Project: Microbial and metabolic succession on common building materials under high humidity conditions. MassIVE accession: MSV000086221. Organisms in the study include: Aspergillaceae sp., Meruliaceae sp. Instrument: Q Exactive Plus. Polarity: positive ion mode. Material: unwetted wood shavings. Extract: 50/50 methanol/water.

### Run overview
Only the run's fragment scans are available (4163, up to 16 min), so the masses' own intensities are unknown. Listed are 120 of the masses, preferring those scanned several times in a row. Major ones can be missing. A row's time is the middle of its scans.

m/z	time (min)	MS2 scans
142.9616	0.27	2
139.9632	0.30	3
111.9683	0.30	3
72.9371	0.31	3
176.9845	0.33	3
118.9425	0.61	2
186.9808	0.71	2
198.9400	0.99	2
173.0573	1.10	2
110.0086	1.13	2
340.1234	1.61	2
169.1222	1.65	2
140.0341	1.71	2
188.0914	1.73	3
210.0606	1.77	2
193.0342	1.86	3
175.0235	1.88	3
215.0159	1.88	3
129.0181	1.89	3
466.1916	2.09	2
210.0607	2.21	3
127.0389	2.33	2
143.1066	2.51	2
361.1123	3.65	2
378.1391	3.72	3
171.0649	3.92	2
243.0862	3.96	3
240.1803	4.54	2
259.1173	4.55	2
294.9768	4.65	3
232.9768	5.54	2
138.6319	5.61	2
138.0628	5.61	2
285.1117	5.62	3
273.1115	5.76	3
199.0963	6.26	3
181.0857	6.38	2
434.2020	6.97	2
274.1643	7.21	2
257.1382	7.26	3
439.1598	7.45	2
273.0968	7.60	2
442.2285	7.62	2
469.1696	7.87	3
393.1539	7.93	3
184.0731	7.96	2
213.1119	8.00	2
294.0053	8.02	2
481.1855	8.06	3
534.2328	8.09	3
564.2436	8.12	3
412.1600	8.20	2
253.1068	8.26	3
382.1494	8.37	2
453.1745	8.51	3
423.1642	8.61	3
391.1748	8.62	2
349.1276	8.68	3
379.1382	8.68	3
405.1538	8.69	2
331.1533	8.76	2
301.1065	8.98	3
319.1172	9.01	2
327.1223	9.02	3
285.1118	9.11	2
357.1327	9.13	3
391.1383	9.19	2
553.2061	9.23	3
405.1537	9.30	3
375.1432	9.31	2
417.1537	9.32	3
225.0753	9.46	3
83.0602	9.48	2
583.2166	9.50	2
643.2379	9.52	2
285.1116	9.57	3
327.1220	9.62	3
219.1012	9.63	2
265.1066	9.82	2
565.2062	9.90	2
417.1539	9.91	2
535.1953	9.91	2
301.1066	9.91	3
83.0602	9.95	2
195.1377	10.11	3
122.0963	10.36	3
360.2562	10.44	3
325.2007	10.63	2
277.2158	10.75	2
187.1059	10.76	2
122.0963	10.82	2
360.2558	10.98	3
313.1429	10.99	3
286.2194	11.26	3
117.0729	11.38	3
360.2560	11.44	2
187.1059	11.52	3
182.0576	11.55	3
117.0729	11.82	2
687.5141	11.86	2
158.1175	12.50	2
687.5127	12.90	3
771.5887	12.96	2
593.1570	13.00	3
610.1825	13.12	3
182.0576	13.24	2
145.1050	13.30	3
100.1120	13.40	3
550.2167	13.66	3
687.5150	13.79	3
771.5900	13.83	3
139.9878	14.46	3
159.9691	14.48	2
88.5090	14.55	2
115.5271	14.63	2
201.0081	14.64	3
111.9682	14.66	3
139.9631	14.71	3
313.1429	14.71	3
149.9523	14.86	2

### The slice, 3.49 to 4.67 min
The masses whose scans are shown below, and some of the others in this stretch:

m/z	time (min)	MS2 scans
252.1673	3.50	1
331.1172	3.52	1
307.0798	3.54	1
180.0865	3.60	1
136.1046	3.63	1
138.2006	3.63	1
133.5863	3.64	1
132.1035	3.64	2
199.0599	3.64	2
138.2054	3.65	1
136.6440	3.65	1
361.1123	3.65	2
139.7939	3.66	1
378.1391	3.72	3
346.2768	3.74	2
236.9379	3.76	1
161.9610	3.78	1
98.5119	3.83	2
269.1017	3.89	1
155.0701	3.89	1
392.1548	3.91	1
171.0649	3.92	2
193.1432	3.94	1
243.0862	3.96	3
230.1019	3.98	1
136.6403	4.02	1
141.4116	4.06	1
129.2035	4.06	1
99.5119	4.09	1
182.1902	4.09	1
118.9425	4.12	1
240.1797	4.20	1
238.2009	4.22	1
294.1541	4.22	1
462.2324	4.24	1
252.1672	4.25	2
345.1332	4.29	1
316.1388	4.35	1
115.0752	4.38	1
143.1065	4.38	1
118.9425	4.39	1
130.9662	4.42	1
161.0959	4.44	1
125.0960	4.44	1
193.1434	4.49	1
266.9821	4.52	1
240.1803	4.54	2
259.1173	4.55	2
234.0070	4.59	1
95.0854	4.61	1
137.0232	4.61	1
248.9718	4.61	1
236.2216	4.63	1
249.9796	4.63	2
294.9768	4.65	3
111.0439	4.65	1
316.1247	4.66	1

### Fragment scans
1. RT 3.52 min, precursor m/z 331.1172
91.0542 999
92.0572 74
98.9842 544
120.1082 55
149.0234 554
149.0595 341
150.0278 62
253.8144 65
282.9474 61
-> Likely formula C18H18O6 ([M+H]+, ion C18H19O6+). Estimated probability 0.85.
Assigned peaks:
- 149.0595 C9H9O2+
- 149.0234 C8H5O3+
- 91.0542 C7H7+

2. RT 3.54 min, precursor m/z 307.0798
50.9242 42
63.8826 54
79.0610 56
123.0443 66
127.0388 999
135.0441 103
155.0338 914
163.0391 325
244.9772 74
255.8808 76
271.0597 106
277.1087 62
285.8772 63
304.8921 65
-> Tentatively Leucocyanidin, Oc1cc(O)c2c(c1)OC(c1ccc(O)c(O)c1)C(O)C2O or a related isomer (C15H14O7, [M+H]+). Estimated probability 0.55.
Candidates for C15H14O7 [M+H]+, with the chance of each:
- Leucocyanidin, Oc1cc(O)c2c(c1)OC(c1ccc(O)c(O)c1)C(O)C2O: 0.25
- Oc1ccc(C2Oc3cc(O)cc(O)c3C(O)C2O)c(O)c1: 0.09
- something else: 0.66
Assigned peaks:
- 271.0597 C15H11O5+
- 163.0391 C9H7O3+
- 155.0338 C7H7O4+
- 135.0441 C8H7O2+
- 127.0388 C6H7O3+
- 123.0443 C7H7O2+

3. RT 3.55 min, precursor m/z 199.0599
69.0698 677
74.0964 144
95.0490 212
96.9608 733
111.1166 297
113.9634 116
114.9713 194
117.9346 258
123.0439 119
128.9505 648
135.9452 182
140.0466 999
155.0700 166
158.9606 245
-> Likely formula C9H10O5 ([M+H]+, ion C9H11O5+). Some main peaks are unassigned, so the spectrum may be mixed.

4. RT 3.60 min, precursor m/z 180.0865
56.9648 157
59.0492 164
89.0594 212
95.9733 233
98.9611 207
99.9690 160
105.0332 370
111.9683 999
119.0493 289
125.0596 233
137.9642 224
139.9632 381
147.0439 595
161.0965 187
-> Best ion formula, uncertain: C6H14NO5+. Some main peaks are unassigned, so the spectrum may be mixed.

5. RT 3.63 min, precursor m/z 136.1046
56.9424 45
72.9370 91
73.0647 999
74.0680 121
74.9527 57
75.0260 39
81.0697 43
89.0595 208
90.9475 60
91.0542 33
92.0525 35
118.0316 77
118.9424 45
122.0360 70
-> [M+H]+ of C6H14O3, probably 2-(2-Ethoxyethoxy)ethanol, CCOCCOCCO. Estimated probability 0.76. Likely class: Organooxygen compounds. What was isolated is the M+1 isotope of that ion.

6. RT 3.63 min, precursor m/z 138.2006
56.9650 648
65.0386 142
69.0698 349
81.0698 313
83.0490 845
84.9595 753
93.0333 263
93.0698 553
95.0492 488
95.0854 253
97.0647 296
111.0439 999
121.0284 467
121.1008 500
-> Formula: undetermined. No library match.

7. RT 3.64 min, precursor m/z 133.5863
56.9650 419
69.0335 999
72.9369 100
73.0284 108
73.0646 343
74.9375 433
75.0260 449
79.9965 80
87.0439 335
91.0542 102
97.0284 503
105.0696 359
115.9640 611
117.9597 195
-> Formula: undetermined. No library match.

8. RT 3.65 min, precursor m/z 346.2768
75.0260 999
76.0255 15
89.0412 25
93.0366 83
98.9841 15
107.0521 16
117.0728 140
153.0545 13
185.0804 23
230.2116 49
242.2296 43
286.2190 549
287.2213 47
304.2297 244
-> Formula only (level 4): C19H39NO2S, [M+H]+.
Assigned peaks:
- 304.2297 C16H34NO2S+
- 286.2190 C16H32NOS+
- 230.2116 C13H28NO2+
- 117.0728 C6H13S+
- 93.0366 C3H9OS+
- 75.0260 C3H7S+

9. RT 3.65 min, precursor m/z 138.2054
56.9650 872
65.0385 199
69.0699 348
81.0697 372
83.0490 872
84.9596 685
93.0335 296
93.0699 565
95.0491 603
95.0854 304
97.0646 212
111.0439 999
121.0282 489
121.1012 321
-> Formula: undetermined. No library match.

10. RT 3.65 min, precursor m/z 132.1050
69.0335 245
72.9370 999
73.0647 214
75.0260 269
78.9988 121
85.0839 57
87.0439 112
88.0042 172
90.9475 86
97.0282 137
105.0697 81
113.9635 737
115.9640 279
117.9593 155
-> Formula: undetermined. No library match.

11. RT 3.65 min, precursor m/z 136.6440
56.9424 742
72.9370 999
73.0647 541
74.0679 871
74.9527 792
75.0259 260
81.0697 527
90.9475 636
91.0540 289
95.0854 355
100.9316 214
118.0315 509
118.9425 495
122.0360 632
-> Formula: undetermined. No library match.

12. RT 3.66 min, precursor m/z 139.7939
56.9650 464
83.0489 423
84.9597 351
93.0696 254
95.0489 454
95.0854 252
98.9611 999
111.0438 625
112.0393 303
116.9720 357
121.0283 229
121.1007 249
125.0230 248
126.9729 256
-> Formula: undetermined. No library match.

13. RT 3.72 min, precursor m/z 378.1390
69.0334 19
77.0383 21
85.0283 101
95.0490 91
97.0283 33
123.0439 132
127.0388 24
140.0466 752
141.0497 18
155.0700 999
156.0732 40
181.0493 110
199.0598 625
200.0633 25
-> [M+NH4]+ of C15H20O10: Glucosyringic acid, COc1cc(C(=O)O)cc(OC)c1OC1OC(CO)C(O)C(O)C1O, or an isomer much like it. Estimated probability 0.94. Likely class: Tannins.
Candidates for C15H20O10 [M+NH4]+, with the chance of each:
- Glucosyringic acid, COc1cc(C(=O)O)cc(OC)c1OC1OC(CO)C(O)C(O)C1O: 0.40
- Benzoic acid + 1O, 2MeO, O-Hex, COc1cc(C(=O)OC2OC(CO)C(O)C(O)C2O)cc(OC)c1O: 0.12
- something else: 0.48
Assigned peaks:
- 199.0598 C9H11O5+
- 181.0493 C9H9O4+
- 155.0700 C8H11O3+
- 140.0466 C7H8O3+•
- 123.0439 C7H7O2+
- 95.0490 C6H7O+
- 85.0283 C4H5O2+

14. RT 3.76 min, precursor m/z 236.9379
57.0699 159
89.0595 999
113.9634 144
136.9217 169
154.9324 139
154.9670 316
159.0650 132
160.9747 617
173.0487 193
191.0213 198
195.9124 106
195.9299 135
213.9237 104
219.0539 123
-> Formula: undetermined. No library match.

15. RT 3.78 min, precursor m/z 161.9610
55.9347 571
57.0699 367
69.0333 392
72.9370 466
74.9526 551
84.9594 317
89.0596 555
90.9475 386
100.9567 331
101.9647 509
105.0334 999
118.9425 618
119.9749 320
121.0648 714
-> Formula: undetermined. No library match.

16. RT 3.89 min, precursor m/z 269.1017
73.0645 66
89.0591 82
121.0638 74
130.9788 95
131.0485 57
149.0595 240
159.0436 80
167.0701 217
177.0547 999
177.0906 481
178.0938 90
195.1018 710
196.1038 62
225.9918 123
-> Likely formula C13H16O6 ([M+H]+, ion C13H17O6+). Estimated probability 0.97.
Candidates for C13H16O6 [M+H]+, with the chance of each:
- genipin 10-acetate, COC(=O)C1=COC(O)C2C(COC(C)=O)=CCC12: 0.07
- COC(=O)C1=COC(OC(C)=O)C2C(C=O)CCC12: 0.07
- something else: 0.86
Assigned peaks:
- 195.1018 C11H15O3+
- 177.0906 C11H13O2+
- 177.0547 C10H9O3+
- 167.0701 C9H11O3+
- 159.0436 C10H7O2+
- 149.0595 C9H9O2+
- 131.0485 C9H7O+
- 121.0638 C8H9O+
- 89.0591 C4H9O2+
- 73.0645 C4H9O+

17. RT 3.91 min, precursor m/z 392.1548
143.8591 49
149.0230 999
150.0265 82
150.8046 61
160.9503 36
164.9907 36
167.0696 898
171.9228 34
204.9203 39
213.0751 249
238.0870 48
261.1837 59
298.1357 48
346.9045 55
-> The ion is C16H26NO10+. This scan alone may not settle the call. Estimated probability 0.95.
Assigned peaks:
- 213.0751 C10H13O5+
- 167.0696 C9H11O3+
- 149.0230 C8H5O3+

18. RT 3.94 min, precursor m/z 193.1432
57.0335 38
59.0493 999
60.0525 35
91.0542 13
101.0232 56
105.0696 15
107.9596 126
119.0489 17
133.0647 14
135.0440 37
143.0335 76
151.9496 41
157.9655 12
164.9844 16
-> Likely formula C9H20O4 ([M+H]+, ion C9H21O4+). Estimated probability 0.95. Likely class: Organooxygen compounds.
Candidates for C9H20O4 [M+H]+, with the chance of each:
- 2-[2-(2-hydroxypropoxy)propoxy]propan-1-ol, CC(O)COC(C)COC(C)CO: 0.26
- 3-[3-(3-hydroxypropoxy)propoxy]propan-1-ol, OCCCOCCCOCCCO: 0.03
- something else: 0.71
Assigned peaks:
- 59.0493 C3H7O+

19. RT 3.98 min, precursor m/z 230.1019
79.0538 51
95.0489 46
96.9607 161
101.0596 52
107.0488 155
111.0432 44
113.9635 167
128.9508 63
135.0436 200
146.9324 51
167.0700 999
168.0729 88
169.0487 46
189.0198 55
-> The ion is C10H16NO5+. Estimated probability 0.94.
Assigned peaks:
- 169.0487 C8H9O4+
- 167.0700 C9H11O3+
- 135.0436 C8H7O2+
- 111.0432 C6H7O2+
- 107.0488 C7H7O+
- 101.0596 C5H9O2+
- 95.0489 C6H7O+
- 79.0538 C6H7+

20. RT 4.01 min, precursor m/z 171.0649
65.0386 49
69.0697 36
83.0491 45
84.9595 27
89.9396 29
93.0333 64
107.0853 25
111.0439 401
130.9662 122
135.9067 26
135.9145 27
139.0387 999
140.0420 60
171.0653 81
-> Likely formula C8H10O4 ([M+H]+, ion C8H11O4+). Estimated probability 0.89.
Assigned peaks:
- 171.0653 C8H11O4+ (precursor)
- 139.0387 C7H7O3+
- 111.0439 C6H7O2+
- 93.0333 C6H5O+
- 83.0491 C5H7O+
- 65.0386 C5H5+

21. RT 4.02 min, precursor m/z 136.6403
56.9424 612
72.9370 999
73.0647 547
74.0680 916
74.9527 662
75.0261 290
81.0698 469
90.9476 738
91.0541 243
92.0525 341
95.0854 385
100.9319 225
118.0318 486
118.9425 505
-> Formula: undetermined. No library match.

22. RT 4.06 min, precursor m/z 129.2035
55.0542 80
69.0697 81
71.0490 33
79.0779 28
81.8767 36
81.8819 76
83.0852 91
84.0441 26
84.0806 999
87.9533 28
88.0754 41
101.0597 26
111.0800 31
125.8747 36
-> Formula: undetermined. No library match.

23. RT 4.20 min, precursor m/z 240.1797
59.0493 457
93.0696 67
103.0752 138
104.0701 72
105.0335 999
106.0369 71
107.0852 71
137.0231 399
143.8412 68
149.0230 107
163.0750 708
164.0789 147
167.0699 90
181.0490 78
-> The ion is C10H26NO5+.

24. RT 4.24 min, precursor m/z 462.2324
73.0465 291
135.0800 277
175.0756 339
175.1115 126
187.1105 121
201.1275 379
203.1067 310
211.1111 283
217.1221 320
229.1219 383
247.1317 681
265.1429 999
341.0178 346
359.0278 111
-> Likely formula C21H32O10 ([M+NH4]+, ion C21H36NO10+). Estimated probability 0.91. Likely class: Prenol lipids.
Candidates for C21H32O10 [M+NH4]+, with the chance of each:
- dihydrophaseic acid 4-O-glucoside, CC(C=CC1(O)C2(C)COC1(C)CC(OC1OC(CO)C(O)C(O)C1O)C2)=CC(=O)O: 0.41
- CC1C2(OC3OC(CO)C(O)C(O)C3O)CC34CC(=O)OC3(CC(O)C4C)C1(C)CO2: 0.11
- something else: 0.48
Assigned peaks:
- 265.1429 C15H21O4+
- 247.1317 C15H19O3+
- 229.1219 C15H17O2+
- 217.1221 C14H17O2+
- 211.1111 C15H15O+
- 203.1067 C13H15O2+
- 201.1275 C14H17O+
- 175.1115 C12H15O+
- 175.0756 C11H11O2+
- 135.0800 C9H11O+

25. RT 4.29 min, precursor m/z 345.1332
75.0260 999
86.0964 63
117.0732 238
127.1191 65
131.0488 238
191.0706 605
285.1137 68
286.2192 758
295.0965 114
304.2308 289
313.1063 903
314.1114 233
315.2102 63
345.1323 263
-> Best ion formula, uncertain: C19H21O6+. This scan alone may not settle the call. Some main peaks are unassigned, so the spectrum may be mixed.

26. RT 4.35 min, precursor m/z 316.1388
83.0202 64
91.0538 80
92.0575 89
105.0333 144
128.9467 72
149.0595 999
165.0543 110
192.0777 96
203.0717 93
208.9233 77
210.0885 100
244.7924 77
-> Fragments with one fitting formula: 91.0538 C7H7+. Candidate ion formulas, none certain: C14H22NO7+ 0.37. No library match.

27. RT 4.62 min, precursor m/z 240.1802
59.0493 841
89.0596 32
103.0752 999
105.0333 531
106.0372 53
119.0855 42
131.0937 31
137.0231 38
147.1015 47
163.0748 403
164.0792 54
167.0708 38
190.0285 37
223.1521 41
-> [M+NH4]+ of C10H22O5: Tetraglyme, COCCOCCOCCOCCOC. Estimated probability 0.96. Likely class: Organooxygen compounds.
Candidates for C10H22O5 [M+NH4]+, with the chance of each:
- Tetraglyme, COCCOCCOCCOCCOC: 0.96
- something else: 0.04
Assigned peaks:
- 147.1015 C7H15O3+ (piece *CCOCCOCCOC)
- 119.0855 C9H11+
- 103.0752 C5H11O2+ (piece *CCOCCOC)
- 59.0493 C3H7O+

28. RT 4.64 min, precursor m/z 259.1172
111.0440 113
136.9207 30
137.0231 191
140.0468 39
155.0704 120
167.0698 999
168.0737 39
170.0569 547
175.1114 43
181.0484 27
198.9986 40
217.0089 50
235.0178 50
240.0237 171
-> Likely formula C12H18O6 ([M+H]+, ion C12H19O6+). Estimated probability 0.84.
Candidates for C12H18O6 [M+H]+, with the chance of each:
- 3-[4-(hydroxymethyl)-2,6-dimethoxyphenoxy]propane-1,2-diol, COc1cc(CO)cc(OC)c1OCC(O)CO: 0.10
- something else: 0.90
Assigned peaks:
- 170.0569 C8H10O4+•
- 167.0698 C9H11O3+
- 155.0704 C8H11O3+
- 137.0231 C7H5O3+
- 111.0440 C6H7O2+

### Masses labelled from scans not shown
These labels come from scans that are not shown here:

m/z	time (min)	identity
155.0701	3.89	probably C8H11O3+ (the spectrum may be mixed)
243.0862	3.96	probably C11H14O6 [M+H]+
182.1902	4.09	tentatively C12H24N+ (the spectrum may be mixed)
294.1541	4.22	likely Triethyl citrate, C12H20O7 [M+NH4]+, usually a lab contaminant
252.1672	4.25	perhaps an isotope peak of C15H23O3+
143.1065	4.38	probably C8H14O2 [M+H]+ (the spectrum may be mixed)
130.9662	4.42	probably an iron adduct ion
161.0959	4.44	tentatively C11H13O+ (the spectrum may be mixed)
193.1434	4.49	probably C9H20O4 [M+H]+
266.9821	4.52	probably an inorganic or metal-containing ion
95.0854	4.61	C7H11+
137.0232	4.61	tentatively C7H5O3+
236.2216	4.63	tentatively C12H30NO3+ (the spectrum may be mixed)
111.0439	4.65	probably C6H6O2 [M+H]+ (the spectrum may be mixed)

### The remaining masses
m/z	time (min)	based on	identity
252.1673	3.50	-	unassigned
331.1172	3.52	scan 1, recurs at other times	probably C18H18O6 [M+H]+ (perhaps background, or a peak's tail)
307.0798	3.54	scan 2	tentatively Leucocyanidin or an isomer, C15H14O7 [M+H]+
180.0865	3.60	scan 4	tentatively C6H14NO5+ (the spectrum may be mixed)
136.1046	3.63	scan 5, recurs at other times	perhaps an isotope peak of C6H15O3+ (perhaps background, or a peak's tail)
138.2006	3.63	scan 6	unassigned
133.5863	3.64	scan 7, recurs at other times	unassigned (perhaps background, or a peak's tail)
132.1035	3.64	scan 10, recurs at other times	unassigned (perhaps background, or a peak's tail)
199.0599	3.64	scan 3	probably C9H10O5 [M+H]+ (the spectrum may be mixed)
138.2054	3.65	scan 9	unassigned
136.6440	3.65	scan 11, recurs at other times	unassigned (perhaps background, or a peak's tail)
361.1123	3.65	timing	probably [M+H]+ of the molecule that gives 378.1391 (Glucosyringic acid or an isomer)
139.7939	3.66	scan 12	unassigned
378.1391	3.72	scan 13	Glucosyringic acid or an isomer, C15H20O10 [M+NH4]+
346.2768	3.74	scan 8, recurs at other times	probably C19H39NO2S [M+H]+ (perhaps background, or a peak's tail)
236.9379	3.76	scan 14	unassigned
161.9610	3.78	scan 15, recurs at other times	unassigned (perhaps background, or a peak's tail)
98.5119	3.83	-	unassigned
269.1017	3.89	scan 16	probably C13H16O6 [M+H]+
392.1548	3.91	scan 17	probably C16H26NO10+
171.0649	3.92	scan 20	probably C8H10O4 [M+H]+
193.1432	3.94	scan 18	probably C9H20O4 [M+H]+
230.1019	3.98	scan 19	C10H16NO5+
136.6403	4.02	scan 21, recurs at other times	unassigned (perhaps background, or a peak's tail)
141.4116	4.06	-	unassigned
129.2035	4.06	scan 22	unassigned
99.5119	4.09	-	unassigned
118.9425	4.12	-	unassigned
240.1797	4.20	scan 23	probably C10H26NO5+
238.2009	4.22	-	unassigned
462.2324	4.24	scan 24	probably C21H32O10 [M+NH4]+
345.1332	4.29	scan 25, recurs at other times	tentatively C19H21O6+ (the spectrum may be mixed) (perhaps background, or a peak's tail)
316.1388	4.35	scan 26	unassigned
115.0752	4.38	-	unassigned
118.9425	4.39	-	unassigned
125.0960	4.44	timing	probably [M+H-H2O]+ of the molecule that gives 143.1065 (C8H14O2)
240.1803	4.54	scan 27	Tetraglyme, C10H22O5 [M+NH4]+, usually a lab contaminant
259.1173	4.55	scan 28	probably C12H18O6 [M+H]+
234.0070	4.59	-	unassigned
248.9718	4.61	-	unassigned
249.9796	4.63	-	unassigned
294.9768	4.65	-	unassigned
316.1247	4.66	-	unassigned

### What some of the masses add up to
- At 3.72 min, 2 masses probably come from one molecule, Glucosyringic acid or an isomer (C15H20O10): 378.1391 [M+NH4]+ and 361.1123 [M+H]+.
- At 4.38 min, 2 masses probably come from one molecule, C8H14O2: 143.1065 [M+H]+ and 125.0960 [M+H-H2O]+.